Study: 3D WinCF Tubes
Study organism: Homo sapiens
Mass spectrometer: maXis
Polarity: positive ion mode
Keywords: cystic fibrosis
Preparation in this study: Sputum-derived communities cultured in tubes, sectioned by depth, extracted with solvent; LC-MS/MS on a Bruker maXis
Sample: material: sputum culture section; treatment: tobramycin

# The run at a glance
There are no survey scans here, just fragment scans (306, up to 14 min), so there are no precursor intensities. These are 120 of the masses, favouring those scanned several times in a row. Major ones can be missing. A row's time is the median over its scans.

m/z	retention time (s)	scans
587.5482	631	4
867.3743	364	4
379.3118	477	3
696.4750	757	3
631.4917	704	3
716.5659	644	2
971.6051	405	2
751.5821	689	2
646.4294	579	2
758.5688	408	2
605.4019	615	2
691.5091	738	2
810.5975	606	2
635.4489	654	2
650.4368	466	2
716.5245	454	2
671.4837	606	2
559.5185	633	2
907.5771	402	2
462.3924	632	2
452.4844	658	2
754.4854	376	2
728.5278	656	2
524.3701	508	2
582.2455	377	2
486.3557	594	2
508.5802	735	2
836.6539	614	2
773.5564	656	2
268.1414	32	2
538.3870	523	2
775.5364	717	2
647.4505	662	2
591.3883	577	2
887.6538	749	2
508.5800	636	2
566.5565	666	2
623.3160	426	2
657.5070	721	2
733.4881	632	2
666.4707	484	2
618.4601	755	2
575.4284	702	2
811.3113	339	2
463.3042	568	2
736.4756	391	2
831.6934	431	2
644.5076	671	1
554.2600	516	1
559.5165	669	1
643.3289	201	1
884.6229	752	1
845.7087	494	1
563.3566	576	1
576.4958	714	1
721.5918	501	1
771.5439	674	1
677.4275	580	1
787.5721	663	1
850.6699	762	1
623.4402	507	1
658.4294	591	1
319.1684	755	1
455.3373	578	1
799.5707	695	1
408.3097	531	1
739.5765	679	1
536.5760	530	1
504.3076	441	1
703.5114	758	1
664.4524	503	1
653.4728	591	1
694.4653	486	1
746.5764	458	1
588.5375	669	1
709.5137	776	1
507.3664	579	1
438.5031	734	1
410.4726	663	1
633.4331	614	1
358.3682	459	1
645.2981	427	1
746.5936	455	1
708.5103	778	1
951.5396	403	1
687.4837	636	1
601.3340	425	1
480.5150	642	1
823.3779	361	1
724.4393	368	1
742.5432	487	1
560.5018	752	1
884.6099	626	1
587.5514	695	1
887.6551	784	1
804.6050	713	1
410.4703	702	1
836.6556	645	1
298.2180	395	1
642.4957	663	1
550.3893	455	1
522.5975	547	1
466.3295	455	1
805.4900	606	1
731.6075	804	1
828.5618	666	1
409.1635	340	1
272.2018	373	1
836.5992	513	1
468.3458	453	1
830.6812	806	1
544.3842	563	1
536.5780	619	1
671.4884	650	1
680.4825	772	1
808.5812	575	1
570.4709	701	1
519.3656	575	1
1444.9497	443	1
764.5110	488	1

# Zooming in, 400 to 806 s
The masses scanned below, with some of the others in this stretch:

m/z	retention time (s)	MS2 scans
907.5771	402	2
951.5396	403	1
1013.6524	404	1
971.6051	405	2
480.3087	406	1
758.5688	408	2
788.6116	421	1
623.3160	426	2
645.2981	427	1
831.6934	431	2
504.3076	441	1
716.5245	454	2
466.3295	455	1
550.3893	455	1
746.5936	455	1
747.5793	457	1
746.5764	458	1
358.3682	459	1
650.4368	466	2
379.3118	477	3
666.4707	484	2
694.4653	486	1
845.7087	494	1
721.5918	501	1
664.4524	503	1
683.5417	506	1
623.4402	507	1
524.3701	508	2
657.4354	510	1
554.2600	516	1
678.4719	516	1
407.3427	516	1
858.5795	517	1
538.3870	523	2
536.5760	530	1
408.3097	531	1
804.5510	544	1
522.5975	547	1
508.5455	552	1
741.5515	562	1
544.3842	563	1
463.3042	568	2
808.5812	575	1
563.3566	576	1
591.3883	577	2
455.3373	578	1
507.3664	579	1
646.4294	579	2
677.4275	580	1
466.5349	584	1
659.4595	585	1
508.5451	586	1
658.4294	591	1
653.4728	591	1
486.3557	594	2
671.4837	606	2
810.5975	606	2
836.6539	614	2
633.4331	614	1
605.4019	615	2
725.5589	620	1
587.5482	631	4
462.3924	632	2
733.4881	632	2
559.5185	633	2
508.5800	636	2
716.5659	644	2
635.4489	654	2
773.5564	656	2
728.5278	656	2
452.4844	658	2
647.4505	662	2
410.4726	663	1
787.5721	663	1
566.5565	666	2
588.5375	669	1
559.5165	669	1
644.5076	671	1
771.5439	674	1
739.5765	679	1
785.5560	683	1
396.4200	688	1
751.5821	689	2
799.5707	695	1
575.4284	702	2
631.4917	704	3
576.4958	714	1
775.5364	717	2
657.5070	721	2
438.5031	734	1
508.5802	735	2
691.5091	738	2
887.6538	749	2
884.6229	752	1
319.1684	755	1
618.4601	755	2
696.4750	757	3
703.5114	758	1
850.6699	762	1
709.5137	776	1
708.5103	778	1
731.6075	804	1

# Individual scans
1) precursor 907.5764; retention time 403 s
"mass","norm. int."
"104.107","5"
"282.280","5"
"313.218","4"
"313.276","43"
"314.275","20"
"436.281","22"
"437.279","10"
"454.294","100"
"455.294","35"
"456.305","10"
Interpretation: The ion is C42H89N2O14P2+. (p = 1.00). Likely class: Glycerophospholipids.
Peak formulas, by exact mass:
m/z 104.107 C5H14NO+
m/z 282.280 C18H36NO+

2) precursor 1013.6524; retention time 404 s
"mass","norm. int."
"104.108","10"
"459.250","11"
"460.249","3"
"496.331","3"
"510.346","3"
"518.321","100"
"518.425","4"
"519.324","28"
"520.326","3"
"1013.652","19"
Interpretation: The ion is C48H100N2NaO14P2+. (p = 0.99) Likely class: Glycerophospholipids.

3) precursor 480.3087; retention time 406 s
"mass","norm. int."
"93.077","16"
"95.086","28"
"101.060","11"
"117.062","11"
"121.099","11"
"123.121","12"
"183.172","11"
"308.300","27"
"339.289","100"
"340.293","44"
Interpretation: The ion is C23H47NO7P+. (p = 0.99). Likely class: Glycerophospholipids.
Peak formulas, by exact mass:
m/z 95.086 C7H11+
m/z 101.060 C5H9O2+
m/z 183.172 C12H23O+
m/z 339.289 C21H39O3+

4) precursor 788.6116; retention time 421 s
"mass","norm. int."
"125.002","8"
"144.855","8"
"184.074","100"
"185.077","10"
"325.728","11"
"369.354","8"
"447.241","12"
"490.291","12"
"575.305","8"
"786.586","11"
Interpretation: phosphatidylcholine; PC 36:1; C44H86NO8P; [M+H]+.
Peak formulas, by exact mass:
m/z 490.291 C24H45NO7P+

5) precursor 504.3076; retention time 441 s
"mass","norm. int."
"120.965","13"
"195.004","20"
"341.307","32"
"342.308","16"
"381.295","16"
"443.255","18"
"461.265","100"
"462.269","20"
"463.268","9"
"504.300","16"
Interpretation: Tentative: LPE 18:0 (C23H48NO7P, [M+Na]+). Branching and the place of the chain on the backbone are not determined. (lysophosphatidylethanolamine).
Peak formulas, by exact mass:
m/z 381.295 C21H42NaO4+
m/z 443.255 C21H41NaO6P+
m/z 461.265 C21H43NaO7P+
m/z 504.300 C23H48NNaO7P+ (precursor)

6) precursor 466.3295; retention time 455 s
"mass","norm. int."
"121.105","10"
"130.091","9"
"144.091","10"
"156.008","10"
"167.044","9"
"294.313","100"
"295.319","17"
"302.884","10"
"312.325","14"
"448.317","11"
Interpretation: The ion is C23H49NO6P+. (p = 0.92). Likely class: Glycerophospholipids.
Peak formulas, by exact mass:
m/z 294.313 C20H40N+
m/z 312.325 C20H42NO+
m/z 448.317 C23H47NO5P+

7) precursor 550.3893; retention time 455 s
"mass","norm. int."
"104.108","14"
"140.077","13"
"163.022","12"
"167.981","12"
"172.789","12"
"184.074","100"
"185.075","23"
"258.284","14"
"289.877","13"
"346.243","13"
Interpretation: Level 3: LPC 20:1 | C28H56NO7P | [M+H]+. Double-bond position and branching are not determined.
Peak formulas, by exact mass:
m/z 104.108 C5H14NO+

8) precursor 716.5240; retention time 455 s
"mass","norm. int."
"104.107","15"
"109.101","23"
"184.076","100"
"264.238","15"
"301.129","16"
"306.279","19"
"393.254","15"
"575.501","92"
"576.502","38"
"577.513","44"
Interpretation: The ion is C39H75NO8P+. (p = 0.98).
Peak formulas, by exact mass:
m/z 104.107 C5H14NO+
m/z 109.101 C8H13+
m/z 184.076 C12H10NO+
m/z 306.279 C20H36NO+
m/z 575.501 C37H67O4+

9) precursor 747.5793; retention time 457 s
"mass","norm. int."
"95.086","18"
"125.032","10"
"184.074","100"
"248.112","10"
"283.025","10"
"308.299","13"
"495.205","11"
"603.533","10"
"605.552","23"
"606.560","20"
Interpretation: Precursor loses C2H8NO4P to 606.560. By mass alone: 95.086 C7H11+.

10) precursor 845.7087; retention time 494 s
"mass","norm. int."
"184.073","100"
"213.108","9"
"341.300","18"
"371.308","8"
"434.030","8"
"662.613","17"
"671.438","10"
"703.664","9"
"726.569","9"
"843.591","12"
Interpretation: Likely the lipid PC O-40:2 (C48H94NO7P, [M+NH4]+). (p = 0.75).
Peak formulas, by exact mass:
m/z 184.073 C5H15NO4P+
m/z 662.613 C39H85NO4P+

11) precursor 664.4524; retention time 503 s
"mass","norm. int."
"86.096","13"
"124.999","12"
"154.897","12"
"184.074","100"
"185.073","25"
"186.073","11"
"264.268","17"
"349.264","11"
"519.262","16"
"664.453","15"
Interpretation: Tentatively the lipid PC 26:1;O (C34H66NO9P, [M+H]+). (p = 0.58).
Peak formulas, by exact mass:
m/z 86.096 C5H12N+
m/z 124.999 C2H6O4P+
m/z 264.268 C18H34N+
m/z 664.453 C34H67NO9P+ (precursor)

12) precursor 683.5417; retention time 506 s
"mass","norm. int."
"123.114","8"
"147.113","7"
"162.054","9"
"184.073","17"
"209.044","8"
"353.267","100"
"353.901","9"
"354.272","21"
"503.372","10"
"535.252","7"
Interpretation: The ion is C38H76NaO8+. This scan alone may not settle the call. (p = 0.91)

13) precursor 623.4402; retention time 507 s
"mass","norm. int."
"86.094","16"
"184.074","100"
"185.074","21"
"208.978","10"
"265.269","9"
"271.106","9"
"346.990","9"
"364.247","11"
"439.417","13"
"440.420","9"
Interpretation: Tentatively the lipid PC 23:1 (C31H60NO8P, [M+NH4]+). (p = 0.58)

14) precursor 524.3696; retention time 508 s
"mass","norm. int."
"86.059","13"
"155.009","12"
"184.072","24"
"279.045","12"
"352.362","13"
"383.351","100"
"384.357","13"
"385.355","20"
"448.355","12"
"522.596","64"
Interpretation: Ion formula probably C26H55NO7P+.

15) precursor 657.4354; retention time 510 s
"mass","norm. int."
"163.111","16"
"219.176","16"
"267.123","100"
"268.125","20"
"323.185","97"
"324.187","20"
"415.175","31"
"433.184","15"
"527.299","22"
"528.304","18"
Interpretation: [M+H]+ of C39H60O8; best candidate, uncertain: CC(C)(C)c1cc(CCC(=O)OCC(CO)(CO)COC(=O)CCc2cc(C(C)(C)C)c(O)c(C(C)(C)C)c2)cc(C(C)(C)C)c1O. (p = 0.64). Likely class: Benzene and substituted derivatives.
Possible structures for C39H60O8 [M+H]+ (probability):
64% CC(C)(C)c1cc(CCC(=O)OCC(CO)(CO)COC(=O)CCc2cc(C(C)(C)C)c(O)c(C(C)(C)C)c2)cc(C(C)(C)C)c1O
7% CC(C)(C)c1cc(CCC(=O)OCC(C)(COC(=O)CCc2cc(C(C)(C)C)c(O)c(C(C)(C)C)c2)C(O)O)cc(C(C)(C)C)c1O
29% other
Peak formulas, by exact mass:
m/z 163.111 C11H15O+
m/z 267.123 C14H19O5+
m/z 323.185 C18H27O5+
m/z 415.175 C23H27O7+
m/z 433.184 C23H29O8+
m/z 527.299 C31H43O7+

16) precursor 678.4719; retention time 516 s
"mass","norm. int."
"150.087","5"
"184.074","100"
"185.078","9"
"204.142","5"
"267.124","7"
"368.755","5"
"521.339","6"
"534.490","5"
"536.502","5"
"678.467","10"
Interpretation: Ion formula probably C35H69NO9P+. (p = 0.60).
Peak formulas, by exact mass:
m/z 267.124 C14H19O5+
m/z 534.490 C34H64NO3+
m/z 536.502 C34H66NO3+
m/z 678.467 C35H69NO9P+ (precursor)

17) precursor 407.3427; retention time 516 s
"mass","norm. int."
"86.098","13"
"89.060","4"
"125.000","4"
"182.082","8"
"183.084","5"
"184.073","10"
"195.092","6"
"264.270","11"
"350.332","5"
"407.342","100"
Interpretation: By mass alone: 89.060 C4H9O2+. Often a marker: 89.060 (polyethylene glycol unit); isomers are possible.

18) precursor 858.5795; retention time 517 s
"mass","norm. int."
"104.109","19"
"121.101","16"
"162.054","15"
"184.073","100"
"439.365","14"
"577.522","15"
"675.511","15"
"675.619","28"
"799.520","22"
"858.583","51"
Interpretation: Ion formula probably C46H85NO11P+. This scan alone may not settle the call. (p = 0.72).
Peak formulas, by exact mass:
m/z 121.101 C9H13+
m/z 162.054 C9H8NO2+
m/z 184.073 C5H15NO4P+
m/z 858.583 C46H85NO11P+ (precursor)

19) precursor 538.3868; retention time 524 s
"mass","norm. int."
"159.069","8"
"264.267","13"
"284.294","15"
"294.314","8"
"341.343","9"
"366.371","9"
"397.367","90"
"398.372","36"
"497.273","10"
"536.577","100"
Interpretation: Ion formula probably C27H57NO7P+. (p = 0.81). Likely class: Glycerophospholipids.
Peak formulas, by exact mass:
m/z 264.267 C18H34N+
m/z 284.294 C18H38NO+
m/z 294.314 C20H40N+
m/z 341.343 C22H45O2+
m/z 366.371 C24H48NO+
m/z 397.367 C25H49O3+

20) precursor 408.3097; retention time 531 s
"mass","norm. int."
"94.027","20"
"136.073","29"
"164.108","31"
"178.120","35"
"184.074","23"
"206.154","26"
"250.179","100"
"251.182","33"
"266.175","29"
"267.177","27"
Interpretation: Ion formula probably C24H42NO4+. This spectrum alone may not be enough to confirm it. (p = 0.64).
Peak formulas, by exact mass:
m/z 206.154 C13H20NO+
m/z 250.179 C15H24NO2+
m/z 266.175 C15H24NO3+

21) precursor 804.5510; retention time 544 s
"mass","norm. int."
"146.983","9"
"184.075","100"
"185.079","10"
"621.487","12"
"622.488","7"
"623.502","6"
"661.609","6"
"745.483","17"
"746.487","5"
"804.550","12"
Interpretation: Likely the lipid PC 38:7 (C46H78NO8P, [M+H]+). (p = 0.89).
Peak formulas, by exact mass:
m/z 146.983 C4H4O4P+
m/z 184.075 C12H10NO+
m/z 622.488 C37H69NO4P+
m/z 745.483 C43H70O8P+
m/z 804.550 C46H79NO8P+ (precursor)

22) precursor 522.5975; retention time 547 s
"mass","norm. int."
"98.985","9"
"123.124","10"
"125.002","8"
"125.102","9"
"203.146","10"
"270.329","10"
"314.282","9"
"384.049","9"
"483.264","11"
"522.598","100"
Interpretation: Ion formula probably C36H76N+. This scan alone may not settle the call.

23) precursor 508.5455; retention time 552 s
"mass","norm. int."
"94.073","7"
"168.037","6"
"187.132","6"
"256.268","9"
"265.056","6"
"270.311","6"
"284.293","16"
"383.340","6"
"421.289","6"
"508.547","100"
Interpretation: Ion formula probably C34H70NO+. This scan alone may not settle the call.

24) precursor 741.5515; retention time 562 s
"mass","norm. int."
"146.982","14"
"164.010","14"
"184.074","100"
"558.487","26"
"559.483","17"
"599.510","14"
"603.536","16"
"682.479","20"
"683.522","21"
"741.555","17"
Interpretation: Ion formula probably C41H78N2O7P+.
Peak formulas, by exact mass:
m/z 164.010 C4H7NO4P+
m/z 558.487 C36H64NO3+
m/z 682.479 C38H69NO7P+
m/z 741.555 C41H78N2O7P+ (precursor)

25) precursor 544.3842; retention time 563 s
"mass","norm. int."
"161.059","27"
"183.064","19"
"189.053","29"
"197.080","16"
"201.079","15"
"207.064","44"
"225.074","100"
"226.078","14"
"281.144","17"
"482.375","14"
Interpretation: Ion formula probably C29H54NO8+. This scan alone may not settle the call. (p = 0.78).
Peak formulas, by exact mass:
m/z 161.059 C10H9O2+
m/z 183.064 C9H11O4+
m/z 189.053 C11H9O3+
m/z 197.080 C10H13O4+
m/z 207.064 C11H11O4+
m/z 225.074 C11H13O5+

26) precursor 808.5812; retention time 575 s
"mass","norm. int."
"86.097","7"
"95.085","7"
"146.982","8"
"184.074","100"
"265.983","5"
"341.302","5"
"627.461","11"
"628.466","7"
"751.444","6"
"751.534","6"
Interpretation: Ion formula probably C46H83NO8P+. (p = 0.75).
Peak formulas, by exact mass:
m/z 86.097 C5H12N+
m/z 95.085 C7H11+
m/z 341.302 C21H41O3+
m/z 628.466 C35H67NO6P+

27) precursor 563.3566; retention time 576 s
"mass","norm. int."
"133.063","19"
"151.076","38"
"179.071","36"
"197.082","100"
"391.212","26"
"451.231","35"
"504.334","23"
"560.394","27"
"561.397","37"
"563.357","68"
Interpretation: Ion formula probably C30H52NaO8+. This scan alone may not settle the call.

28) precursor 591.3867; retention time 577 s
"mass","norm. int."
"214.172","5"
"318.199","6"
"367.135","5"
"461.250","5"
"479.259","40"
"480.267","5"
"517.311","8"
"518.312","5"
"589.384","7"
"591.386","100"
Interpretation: Ion formula probably C34H55O8+. (p = 0.58).
Peak formulas, by exact mass:
m/z 367.135 C18H23O8+
m/z 461.250 C26H37O7+
m/z 479.259 C26H39O8+
m/z 517.311 C30H45O7+
m/z 591.386 C34H55O8+ (precursor)

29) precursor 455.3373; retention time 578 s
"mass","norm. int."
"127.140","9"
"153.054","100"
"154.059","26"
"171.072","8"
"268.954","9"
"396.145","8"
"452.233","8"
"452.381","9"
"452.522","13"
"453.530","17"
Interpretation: Likely formula C26H46O6 ([M+H]+, ion C26H47O6+). Another ion of the same compound would help confirm this. (p = 0.76).
Peak formulas, by exact mass:
m/z 153.054 C8H9O3+

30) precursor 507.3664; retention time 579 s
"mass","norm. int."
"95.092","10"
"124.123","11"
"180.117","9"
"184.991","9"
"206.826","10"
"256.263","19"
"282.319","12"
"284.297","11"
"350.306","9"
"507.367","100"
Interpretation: Ion formula probably C28H52NaO6+. This spectrum alone may not be enough to confirm it.

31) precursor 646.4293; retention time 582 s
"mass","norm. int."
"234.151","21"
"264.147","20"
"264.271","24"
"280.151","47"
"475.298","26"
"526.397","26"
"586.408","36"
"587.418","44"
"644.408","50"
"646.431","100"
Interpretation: Precursor loses C2H4O2 to 586.408.

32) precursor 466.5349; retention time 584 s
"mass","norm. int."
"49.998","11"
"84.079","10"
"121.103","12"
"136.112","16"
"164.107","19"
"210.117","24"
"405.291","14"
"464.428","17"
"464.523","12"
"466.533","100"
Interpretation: Ion formula probably C32H68N+. This scan alone may not settle the call.

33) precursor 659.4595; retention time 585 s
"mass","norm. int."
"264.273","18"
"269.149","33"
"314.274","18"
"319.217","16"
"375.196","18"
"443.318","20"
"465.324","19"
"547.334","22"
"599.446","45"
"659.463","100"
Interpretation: Likely formula C36H64N2O7 ([M+Na]+, ion C36H64N2NaO7+). This scan alone may not settle the call. (p = 0.83).
Peak formulas, by exact mass:
m/z 319.217 C22H27N2+
m/z 443.318 C28H43O4+
m/z 547.334 C28H48N2NaO7+

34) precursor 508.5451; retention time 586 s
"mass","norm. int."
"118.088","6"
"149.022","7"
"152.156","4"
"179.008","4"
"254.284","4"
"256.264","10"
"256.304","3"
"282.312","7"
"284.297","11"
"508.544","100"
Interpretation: Ion formula probably C34H70NO+. This scan alone may not settle the call.

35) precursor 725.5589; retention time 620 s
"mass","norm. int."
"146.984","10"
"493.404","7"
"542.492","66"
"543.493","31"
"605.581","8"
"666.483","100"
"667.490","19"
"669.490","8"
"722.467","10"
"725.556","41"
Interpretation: Ion formula probably C39H79N2NaO6P+. (p = 0.55).
Peak formulas, by exact mass:
m/z 146.984 C4H4O4P+
m/z 493.404 C27H58O5P+
m/z 666.483 C36H70NNaO6P+
m/z 669.490 C35H71N2NaO6P+
m/z 725.556 C39H79N2NaO6P+ (precursor)

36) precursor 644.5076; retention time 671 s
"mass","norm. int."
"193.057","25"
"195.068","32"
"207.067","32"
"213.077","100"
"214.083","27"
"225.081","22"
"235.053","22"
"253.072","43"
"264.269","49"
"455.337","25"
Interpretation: HexCer 18:1;O2/12:0, C36H69NO8, [M+H]+; hexosylceramide by its class-specific fragments.
Peak formulas, by exact mass:
m/z 264.269 C18H34N+
m/z 455.337 C26H47O6+

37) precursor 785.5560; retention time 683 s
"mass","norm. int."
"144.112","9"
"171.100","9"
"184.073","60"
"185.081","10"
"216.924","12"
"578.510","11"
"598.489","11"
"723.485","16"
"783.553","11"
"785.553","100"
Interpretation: Not annotated.

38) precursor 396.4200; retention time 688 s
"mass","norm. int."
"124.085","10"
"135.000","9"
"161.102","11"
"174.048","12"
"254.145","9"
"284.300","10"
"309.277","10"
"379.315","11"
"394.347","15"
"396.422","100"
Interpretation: Ion formula probably C26H54NO+. This spectrum alone may not be enough to confirm it.

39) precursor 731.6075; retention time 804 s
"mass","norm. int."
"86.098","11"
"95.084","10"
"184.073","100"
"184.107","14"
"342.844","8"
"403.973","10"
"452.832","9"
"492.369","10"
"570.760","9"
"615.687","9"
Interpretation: SM 36:1;O2, C41H83N2O6P, [M+H]+; sphingomyelin by its class-specific fragments. Only the total of carbons and double bonds is known.
Peak formulas, by exact mass:
m/z 95.084 C7H11+
m/z 184.073 C5H15NO4P+

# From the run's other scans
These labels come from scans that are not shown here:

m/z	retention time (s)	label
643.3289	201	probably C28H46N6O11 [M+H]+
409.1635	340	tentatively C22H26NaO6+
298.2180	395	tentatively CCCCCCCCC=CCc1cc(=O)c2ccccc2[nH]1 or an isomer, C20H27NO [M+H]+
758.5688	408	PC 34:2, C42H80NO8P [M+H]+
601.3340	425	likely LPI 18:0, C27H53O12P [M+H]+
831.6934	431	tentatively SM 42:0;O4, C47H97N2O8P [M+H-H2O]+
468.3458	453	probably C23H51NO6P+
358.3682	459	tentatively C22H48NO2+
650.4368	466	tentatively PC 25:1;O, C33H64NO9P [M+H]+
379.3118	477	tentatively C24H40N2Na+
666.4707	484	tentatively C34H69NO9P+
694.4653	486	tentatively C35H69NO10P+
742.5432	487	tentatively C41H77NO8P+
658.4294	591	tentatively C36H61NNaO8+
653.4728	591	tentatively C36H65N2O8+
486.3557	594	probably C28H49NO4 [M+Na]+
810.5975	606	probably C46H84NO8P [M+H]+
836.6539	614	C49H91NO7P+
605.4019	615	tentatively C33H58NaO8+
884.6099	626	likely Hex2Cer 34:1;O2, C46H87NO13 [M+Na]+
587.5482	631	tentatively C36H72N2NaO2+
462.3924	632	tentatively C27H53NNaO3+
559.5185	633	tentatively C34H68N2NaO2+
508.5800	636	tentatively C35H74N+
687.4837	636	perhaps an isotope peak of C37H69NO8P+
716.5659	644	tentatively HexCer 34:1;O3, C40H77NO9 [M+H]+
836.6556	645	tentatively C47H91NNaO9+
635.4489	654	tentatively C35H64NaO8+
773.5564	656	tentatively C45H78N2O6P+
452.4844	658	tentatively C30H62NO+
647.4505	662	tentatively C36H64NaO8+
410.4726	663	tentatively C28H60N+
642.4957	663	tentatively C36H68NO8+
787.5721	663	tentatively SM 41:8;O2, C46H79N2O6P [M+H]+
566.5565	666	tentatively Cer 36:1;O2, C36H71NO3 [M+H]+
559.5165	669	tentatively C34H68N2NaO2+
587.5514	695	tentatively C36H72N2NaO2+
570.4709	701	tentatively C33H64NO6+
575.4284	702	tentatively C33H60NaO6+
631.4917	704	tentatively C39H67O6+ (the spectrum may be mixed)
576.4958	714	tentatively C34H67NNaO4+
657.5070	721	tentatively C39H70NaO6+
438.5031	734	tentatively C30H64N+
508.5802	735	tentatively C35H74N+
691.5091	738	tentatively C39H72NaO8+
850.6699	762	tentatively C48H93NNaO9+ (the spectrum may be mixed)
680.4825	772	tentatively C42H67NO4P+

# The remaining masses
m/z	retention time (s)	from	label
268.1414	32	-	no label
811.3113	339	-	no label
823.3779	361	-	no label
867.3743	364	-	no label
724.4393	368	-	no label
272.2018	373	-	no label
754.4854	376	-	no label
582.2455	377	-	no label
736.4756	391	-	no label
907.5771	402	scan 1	C42H89N2O14P2+
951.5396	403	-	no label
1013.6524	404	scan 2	C48H100N2NaO14P2+
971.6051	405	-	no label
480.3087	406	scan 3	C23H47NO7P+
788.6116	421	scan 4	PC 36:1, C44H86NO8P [M+H]+
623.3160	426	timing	probably [M+Na]+ of the molecule that gives 601.3340 (likely LPI 18:0)
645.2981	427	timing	probably [M+2Na-H]+ of the molecule that gives 601.3340 (likely LPI 18:0)
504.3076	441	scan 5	tentatively LPE 18:0 or an isomer, C23H48NO7P [M+Na]+
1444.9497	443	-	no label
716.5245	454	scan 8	C39H75NO8P+
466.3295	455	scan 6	C23H49NO6P+
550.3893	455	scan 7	LPC 20:1, C28H56NO7P [M+H]+
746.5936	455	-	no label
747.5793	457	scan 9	no label
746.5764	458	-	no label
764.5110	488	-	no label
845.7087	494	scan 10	likely PC O-40:2, C48H94NO7P [M+NH4]+
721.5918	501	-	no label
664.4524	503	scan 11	tentatively PC 26:1;O, C34H66NO9P [M+H]+
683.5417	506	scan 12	probably C38H76NaO8+
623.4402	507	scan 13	tentatively PC 23:1, C31H60NO8P [M+NH4]+
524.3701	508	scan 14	tentatively C26H55NO7P+
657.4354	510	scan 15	tentatively CC(C)(C)c1cc(CCC(=O)OCC(CO)(CO)COC(=O)CCc2cc(C(C)(C)C)c(O)c(C(C)(C)C)c2)cc(C(C)(C)C)c1O, C39H60O8 [M+H]+, usually a lab contaminant
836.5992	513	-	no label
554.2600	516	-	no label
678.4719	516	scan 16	tentatively C35H69NO9P+
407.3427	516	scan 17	no label
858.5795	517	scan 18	tentatively C46H85NO11P+
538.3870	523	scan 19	tentatively C27H57NO7P+
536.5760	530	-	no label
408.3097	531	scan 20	tentatively C24H42NO4+
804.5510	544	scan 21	likely PC 38:7, C46H78NO8P [M+H]+
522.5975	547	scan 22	tentatively C36H76N+
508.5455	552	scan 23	tentatively C34H70NO+
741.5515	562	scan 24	tentatively C41H78N2O7P+
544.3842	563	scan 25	tentatively C29H54NO8+
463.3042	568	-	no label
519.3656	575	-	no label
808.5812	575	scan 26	tentatively C46H83NO8P+
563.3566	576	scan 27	tentatively C30H52NaO8+
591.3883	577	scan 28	tentatively C34H55O8+
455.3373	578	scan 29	probably C26H46O6 [M+H]+
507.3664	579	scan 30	tentatively C28H52NaO6+
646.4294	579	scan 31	no label
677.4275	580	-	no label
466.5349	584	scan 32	tentatively C32H68N+
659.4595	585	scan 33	probably C36H64N2O7 [M+Na]+
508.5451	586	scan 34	tentatively C34H70NO+
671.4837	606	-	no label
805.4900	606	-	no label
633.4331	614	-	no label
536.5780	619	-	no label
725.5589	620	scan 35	tentatively C39H79N2NaO6P+
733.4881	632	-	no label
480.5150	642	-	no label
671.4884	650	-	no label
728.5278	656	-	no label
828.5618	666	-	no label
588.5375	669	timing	probably [M+Na]+ of the molecule that gives 566.5565 (tentatively Cer 36:1;O2)
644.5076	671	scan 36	HexCer 18:1;O2/12:0, C36H69NO8 [M+H]+
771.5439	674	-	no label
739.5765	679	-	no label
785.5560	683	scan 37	no label
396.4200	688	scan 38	tentatively C26H54NO+
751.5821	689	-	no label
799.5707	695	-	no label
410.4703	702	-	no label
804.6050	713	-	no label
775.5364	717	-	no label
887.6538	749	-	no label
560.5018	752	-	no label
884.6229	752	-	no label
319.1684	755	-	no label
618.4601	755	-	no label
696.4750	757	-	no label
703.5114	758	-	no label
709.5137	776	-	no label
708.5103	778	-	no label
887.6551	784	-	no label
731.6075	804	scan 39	SM 36:1;O2, C41H83N2O6P [M+H]+
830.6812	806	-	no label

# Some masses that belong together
- At 425 s, 3 masses probably come from one molecule, likely LPI 18:0 (C27H53O12P): 601.3340 [M+H]+, 623.3160 [M+Na]+ and 645.2981 [M+2Na-H]+.
- At 666 s, 2 masses probably come from one molecule, tentatively Cer 36:1;O2 (C36H71NO3): 566.5565 [M+H]+ and 588.5375 [M+Na]+.